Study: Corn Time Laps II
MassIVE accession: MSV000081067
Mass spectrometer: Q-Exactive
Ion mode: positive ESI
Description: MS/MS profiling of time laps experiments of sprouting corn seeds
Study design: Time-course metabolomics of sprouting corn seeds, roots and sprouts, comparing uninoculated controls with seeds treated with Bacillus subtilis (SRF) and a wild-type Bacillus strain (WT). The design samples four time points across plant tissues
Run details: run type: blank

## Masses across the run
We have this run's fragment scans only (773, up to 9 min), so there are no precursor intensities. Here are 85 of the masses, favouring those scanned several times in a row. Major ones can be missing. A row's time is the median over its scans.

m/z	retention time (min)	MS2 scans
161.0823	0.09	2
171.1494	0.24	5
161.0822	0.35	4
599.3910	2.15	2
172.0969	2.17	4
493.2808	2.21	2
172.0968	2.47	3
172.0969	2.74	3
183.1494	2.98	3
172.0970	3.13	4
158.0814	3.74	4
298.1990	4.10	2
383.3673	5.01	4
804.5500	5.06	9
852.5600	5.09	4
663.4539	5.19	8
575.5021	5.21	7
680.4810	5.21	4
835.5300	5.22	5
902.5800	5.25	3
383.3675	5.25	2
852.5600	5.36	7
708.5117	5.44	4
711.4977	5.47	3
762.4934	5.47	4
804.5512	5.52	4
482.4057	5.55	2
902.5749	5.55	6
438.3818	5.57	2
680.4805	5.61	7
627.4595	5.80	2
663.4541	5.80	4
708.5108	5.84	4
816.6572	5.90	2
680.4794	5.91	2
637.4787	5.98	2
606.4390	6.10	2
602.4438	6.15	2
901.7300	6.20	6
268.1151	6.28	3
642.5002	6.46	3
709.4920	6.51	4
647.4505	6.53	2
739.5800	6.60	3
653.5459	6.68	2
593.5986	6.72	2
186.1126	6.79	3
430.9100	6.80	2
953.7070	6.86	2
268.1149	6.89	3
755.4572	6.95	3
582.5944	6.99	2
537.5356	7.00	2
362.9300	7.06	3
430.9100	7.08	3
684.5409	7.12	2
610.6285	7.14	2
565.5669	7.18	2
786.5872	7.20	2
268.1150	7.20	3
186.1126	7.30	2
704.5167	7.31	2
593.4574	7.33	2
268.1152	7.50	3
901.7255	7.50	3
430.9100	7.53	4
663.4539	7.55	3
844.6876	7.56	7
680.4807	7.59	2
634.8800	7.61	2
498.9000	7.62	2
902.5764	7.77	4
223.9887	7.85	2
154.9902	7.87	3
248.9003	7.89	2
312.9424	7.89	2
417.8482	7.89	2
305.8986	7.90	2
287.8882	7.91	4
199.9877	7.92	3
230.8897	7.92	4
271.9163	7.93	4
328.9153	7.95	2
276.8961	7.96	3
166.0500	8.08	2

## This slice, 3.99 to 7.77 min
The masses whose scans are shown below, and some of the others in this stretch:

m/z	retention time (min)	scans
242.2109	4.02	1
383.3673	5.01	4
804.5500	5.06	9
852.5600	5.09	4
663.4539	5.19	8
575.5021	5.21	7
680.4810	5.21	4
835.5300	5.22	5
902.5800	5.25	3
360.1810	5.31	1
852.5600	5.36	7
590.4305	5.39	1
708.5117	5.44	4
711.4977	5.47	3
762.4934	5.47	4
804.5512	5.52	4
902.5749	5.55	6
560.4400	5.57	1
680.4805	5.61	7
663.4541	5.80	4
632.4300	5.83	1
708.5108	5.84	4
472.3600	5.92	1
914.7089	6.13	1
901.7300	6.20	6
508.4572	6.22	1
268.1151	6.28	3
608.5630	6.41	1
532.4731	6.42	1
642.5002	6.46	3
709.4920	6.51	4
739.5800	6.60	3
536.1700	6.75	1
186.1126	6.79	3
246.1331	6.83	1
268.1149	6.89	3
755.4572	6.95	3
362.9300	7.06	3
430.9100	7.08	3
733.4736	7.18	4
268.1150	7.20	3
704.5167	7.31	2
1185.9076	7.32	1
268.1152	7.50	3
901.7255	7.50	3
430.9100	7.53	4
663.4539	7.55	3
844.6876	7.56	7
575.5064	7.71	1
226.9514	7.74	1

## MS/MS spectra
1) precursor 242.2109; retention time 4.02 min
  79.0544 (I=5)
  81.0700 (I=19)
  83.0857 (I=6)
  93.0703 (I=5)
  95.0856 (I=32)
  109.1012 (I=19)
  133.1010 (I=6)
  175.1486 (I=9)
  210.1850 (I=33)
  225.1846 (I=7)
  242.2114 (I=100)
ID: [M+H]+ of C14H27NO2; a weak lead is methyl (Z)-13-aminotridec-8-enoate, COC(=O)CCCCCCC=CCCCCN or something close to it.
Peak assignments: 242.2114: C14H28NO2+ precursor; 225.1846: C14H25O2+ (NH3 lost); 210.1850: C13H24NO+ (CH4O lost); 175.1486: C13H19+; 133.1010: C10H13+; 109.1012: C8H13+; 95.0856: C7H11+; 93.0703: C7H9+; 83.0857: C6H11+; 81.0700: C6H9+; 79.0544: C6H7+

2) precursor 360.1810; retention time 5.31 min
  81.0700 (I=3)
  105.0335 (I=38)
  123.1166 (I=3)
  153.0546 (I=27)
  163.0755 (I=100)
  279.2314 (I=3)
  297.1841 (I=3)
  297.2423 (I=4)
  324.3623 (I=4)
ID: Tentative composition C20H26NO5+.
Peak assignments: 163.0755: C10H11O2+; 153.0546: C8H9O3+; 105.0335: C7H5O+

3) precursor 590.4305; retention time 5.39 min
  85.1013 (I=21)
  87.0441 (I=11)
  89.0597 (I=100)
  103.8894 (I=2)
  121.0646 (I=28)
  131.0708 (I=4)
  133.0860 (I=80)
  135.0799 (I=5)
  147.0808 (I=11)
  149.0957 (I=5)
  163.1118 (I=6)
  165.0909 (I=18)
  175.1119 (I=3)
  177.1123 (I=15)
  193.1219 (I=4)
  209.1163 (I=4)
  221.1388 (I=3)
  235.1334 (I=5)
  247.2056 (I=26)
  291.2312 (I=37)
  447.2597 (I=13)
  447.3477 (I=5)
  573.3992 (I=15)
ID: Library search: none. No confident formula. By mass alone: 163.1118 C11H15O+, 133.0860 C6H13O3+, 121.0646 C8H9O+, 89.0597 C4H9O2+, 87.0441 C4H7O2+, 85.1013 C6H13+. Possible markers: 133.0860 (polyethylene glycol unit), 89.0597 (polyethylene glycol unit).

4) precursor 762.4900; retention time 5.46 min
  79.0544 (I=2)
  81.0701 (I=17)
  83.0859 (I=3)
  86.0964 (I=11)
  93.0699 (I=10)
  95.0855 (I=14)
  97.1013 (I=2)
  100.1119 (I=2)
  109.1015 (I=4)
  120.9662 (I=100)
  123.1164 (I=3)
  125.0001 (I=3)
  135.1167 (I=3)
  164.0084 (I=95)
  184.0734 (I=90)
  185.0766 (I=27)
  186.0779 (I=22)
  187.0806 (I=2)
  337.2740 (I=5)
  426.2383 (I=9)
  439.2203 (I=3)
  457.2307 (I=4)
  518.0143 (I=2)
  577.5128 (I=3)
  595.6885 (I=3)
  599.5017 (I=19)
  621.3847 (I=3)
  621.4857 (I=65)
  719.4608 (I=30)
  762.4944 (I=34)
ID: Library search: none. No confident formula. By mass alone: 95.0855 C7H11+, 93.0699 C7H9+, 86.0964 C5H12N+, 81.0701 C6H9+.

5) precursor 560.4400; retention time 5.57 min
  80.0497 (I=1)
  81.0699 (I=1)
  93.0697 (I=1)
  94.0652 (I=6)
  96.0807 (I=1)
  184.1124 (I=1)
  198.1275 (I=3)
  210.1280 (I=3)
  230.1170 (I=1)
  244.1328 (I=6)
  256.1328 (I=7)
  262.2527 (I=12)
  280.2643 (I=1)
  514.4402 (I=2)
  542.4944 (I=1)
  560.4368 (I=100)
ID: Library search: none. Candidate ion formulas, none certain: C33H58N3O4+ 0.09. By mass alone: 94.0652 C6H8N+, 81.0699 C6H9+.

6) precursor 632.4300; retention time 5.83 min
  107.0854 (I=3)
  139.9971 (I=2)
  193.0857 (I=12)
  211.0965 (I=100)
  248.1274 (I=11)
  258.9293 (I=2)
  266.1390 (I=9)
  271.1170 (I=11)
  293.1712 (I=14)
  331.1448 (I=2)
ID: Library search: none. Candidate ion formulas, none certain: C32H62N3O7S+ 0.31.

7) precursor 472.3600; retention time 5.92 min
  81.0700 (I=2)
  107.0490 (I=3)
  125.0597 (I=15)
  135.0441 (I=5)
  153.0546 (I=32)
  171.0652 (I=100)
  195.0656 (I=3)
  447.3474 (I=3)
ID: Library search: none. Candidate ion formulas, none certain: C24H51NNaO6+ 0.10. By mass alone: 153.0546 C8H9O3+, 125.0597 C7H9O2+.

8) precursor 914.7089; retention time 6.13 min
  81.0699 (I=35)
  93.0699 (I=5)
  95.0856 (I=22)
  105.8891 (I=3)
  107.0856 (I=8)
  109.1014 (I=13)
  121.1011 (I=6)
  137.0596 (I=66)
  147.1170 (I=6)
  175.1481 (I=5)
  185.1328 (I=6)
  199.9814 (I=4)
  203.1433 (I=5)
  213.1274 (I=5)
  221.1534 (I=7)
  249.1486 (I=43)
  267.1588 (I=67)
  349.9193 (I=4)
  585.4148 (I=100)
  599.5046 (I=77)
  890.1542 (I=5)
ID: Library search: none. No confident formula. By mass alone: 147.1170 C11H15+, 121.1011 C9H13+, 109.1014 C8H13+, 107.0856 C8H11+, 95.0856 C7H11+, 93.0699 C7H9+, 81.0699 C6H9+.

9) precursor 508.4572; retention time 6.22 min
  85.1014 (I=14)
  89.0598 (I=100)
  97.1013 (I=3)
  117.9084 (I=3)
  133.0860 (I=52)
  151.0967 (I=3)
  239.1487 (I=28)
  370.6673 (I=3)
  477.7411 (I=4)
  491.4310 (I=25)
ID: [M+NH4]+ of C28H58O6; a weak lead is 2-[2-[2-[2-(2-octadecoxyethoxy)ethoxy]ethoxy]ethoxy]ethanol, CCCCCCCCCCCCCCCCCCOCCOCCOCCOCCOCCO or something close to it. Likely class: Organooxygen compounds.
Peak assignments: 491.4310: C28H59O6+ (NH3 lost); 239.1487: C10H23O6+; 85.1014: C6H13+

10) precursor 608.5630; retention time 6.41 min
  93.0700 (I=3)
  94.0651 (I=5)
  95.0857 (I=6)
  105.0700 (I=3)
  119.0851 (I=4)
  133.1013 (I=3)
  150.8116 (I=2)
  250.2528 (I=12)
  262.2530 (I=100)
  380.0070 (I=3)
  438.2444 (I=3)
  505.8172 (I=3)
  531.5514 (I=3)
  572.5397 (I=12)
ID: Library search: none. Candidate ion formulas, none certain: C38H74NO4+ 0.54. Assuming C38H74NO4+: fragments: 572.5397 C38H70NO2+, 262.2530 C18H32N+, 250.2528 C17H32N+, 119.0851 C9H11+, 95.0857 C7H11+.

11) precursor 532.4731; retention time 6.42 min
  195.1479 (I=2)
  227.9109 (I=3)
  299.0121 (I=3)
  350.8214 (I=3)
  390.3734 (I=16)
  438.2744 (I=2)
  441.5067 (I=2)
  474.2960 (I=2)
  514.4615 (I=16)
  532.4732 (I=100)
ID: Tentative composition C34H62NO3+.
Peak assignments: 532.4732: C34H62NO3+ precursor; 514.4615: C34H60NO2+ (H2O lost); 390.3734: C26H48NO+

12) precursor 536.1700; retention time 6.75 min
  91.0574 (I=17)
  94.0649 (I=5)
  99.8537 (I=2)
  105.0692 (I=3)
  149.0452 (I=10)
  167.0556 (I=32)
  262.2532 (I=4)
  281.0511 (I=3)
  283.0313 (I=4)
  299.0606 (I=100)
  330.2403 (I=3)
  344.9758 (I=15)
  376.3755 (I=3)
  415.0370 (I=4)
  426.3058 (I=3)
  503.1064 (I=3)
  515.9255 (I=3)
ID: Likely siloxane background ion.

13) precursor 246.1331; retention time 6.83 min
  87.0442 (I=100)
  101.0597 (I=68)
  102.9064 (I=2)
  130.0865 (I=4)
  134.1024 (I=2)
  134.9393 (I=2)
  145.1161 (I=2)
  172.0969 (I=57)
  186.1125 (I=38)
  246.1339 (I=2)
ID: C11H20NO5+; most likely C11H19NO5 as [M+H]+. No structure assigned. Likely class: Carboxylic acids and derivatives.
Peak assignments: 246.1339: C11H20NO5+ precursor; 186.1125: C9H16NO3+ (C2H4O2 lost); 172.0969: C8H14NO3+ (C3H6O2 lost); 130.0865: C6H12NO2+; 101.0597: C5H9O2+; 87.0442: C4H7O2+
Chance of each structure for C11H19NO5 [M+H]+: CCC(=O)OCCN(CCOC(C)=O)C(C)=O (in silico), p=0.14; CCC(=O)N(CCOC(C)=O)CCOC(C)=O (in silico), p=0.05; not listed, p=0.81

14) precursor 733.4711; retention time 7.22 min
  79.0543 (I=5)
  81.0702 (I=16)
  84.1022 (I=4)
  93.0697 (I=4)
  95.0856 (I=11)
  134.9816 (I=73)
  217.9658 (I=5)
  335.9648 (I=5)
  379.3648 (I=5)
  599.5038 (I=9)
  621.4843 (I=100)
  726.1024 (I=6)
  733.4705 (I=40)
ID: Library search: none. No confident formula. By mass alone: 95.0856 C7H11+, 81.0702 C6H9+.

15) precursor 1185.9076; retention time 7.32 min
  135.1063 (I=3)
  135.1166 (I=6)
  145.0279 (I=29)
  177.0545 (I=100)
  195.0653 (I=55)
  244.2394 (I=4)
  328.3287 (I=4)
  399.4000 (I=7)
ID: C78H121O8+; most likely C39H60O4 as [2M+H]+. No structure assigned. This ion alone may not settle the call.
Peak assignments: 399.4000: C29H51+; 195.0653: C10H11O4+; 177.0545: C10H9O3+; 145.0279: C9H5O2+; 135.1166: C10H15+

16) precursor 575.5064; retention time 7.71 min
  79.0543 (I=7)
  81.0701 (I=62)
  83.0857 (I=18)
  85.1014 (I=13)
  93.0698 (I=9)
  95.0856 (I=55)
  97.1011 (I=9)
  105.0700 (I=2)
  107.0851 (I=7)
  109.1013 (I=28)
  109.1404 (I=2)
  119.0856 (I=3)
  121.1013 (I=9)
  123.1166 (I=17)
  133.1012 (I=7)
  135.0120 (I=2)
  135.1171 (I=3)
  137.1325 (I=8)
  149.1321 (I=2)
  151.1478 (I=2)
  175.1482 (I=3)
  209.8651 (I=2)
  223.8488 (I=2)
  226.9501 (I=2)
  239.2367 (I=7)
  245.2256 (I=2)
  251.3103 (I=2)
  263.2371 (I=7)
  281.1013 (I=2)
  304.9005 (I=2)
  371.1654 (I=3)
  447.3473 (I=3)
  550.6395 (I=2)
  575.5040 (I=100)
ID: C37H67O4+; most likely C37H68O5 as [M+H-H2O]+. No structure assigned. Likely class: Glycerolipids.
Peak assignments: 575.5040: C37H67O4+ precursor; 447.3473: C28H47O4+; 263.2371: C18H31O+; 239.2367: C16H31O+; 175.1482: C13H19+; 137.1325: C10H17+; 135.1171: C10H15+; 133.1012: C10H13+; 123.1166: C9H15+; 121.1013: C9H13+; 119.0856: C9H11+; 109.1013: C8H13+; 107.0851: C8H11+; 97.1011: C7H13+; 95.0856: C7H11+; 93.0698: C7H9+; 85.1014: C6H13+; 83.0857: C6H11+; 81.0701: C6H9+; 79.0543: C6H7+

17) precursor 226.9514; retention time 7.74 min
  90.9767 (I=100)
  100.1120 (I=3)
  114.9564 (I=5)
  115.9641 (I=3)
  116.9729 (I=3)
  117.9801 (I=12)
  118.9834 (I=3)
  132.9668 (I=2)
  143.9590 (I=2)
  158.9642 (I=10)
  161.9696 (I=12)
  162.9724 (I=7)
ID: Likely salt cluster ion.

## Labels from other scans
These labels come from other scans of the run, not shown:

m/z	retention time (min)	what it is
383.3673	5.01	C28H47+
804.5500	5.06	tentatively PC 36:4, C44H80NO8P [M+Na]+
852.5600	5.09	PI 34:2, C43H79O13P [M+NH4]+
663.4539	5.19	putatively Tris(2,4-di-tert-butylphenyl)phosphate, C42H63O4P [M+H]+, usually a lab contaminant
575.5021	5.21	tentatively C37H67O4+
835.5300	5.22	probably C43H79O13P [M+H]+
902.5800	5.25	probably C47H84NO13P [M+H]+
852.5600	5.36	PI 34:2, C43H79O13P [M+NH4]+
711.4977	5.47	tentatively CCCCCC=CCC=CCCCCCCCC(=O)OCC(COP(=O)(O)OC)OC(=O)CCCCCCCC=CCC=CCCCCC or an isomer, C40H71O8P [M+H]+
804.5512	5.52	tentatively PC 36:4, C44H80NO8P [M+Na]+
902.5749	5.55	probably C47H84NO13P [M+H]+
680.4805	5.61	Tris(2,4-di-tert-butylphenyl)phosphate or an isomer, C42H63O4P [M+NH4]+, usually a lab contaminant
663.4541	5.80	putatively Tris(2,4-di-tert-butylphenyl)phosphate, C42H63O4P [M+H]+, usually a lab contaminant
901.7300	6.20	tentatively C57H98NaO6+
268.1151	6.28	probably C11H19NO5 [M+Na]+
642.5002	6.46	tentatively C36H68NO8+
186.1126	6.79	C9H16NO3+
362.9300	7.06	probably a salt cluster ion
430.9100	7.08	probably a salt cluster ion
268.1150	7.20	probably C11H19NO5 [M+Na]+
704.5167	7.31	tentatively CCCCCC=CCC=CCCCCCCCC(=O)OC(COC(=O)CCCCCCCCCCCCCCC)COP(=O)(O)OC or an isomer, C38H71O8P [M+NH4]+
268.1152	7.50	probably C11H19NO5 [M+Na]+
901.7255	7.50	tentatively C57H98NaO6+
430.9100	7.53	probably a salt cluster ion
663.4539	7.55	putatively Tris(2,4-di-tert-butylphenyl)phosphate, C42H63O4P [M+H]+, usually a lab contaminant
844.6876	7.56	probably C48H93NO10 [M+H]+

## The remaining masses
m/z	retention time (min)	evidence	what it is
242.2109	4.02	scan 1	tentatively methyl (Z)-13-aminotridec-8-enoate or an isomer, C14H27NO2 [M+H]+
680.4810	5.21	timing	probably [M+NH4]+ of the molecule that gives 663.4539 (putatively Tris(2,4-di-tert-butylphenyl)phosphate), usually a lab contaminant
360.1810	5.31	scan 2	tentatively C20H26NO5+
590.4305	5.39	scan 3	unknown
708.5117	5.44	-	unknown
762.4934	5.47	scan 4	unknown
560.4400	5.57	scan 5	unknown
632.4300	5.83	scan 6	unknown
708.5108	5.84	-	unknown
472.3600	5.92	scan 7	unknown
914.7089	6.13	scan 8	unknown
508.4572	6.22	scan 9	tentatively 2-[2-[2-[2-(2-octadecoxyethoxy)ethoxy]ethoxy]ethoxy]ethanol or an isomer, C28H58O6 [M+NH4]+, usually a lab contaminant
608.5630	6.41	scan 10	unknown
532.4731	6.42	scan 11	tentatively C34H62NO3+
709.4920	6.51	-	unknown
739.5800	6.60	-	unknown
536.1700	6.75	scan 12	probably a siloxane background ion
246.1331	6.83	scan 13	probably C11H19NO5 [M+H]+
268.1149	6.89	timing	probably [M+Na]+ of the molecule that gives 246.1331 (C11H19NO5)
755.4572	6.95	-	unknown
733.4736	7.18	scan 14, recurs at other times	unknown (perhaps background, or a peak's tail)
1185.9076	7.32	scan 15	probably C39H60O4 [2M+H]+
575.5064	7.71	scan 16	probably C37H68O5 [M+H-H2O]+
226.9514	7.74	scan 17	probably a salt cluster ion

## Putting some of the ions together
- At 5.19 min, 2 masses probably come from one molecule, putatively Tris(2,4-di-tert-butylphenyl)phosphate (C42H63O4P), usually a lab contaminant: 663.4539 [M+H]+ and 680.4810 [M+NH4]+.
- At 6.83 min, 2 masses probably come from one molecule, C11H19NO5: 246.1331 [M+H]+ and 268.1149 [M+Na]+.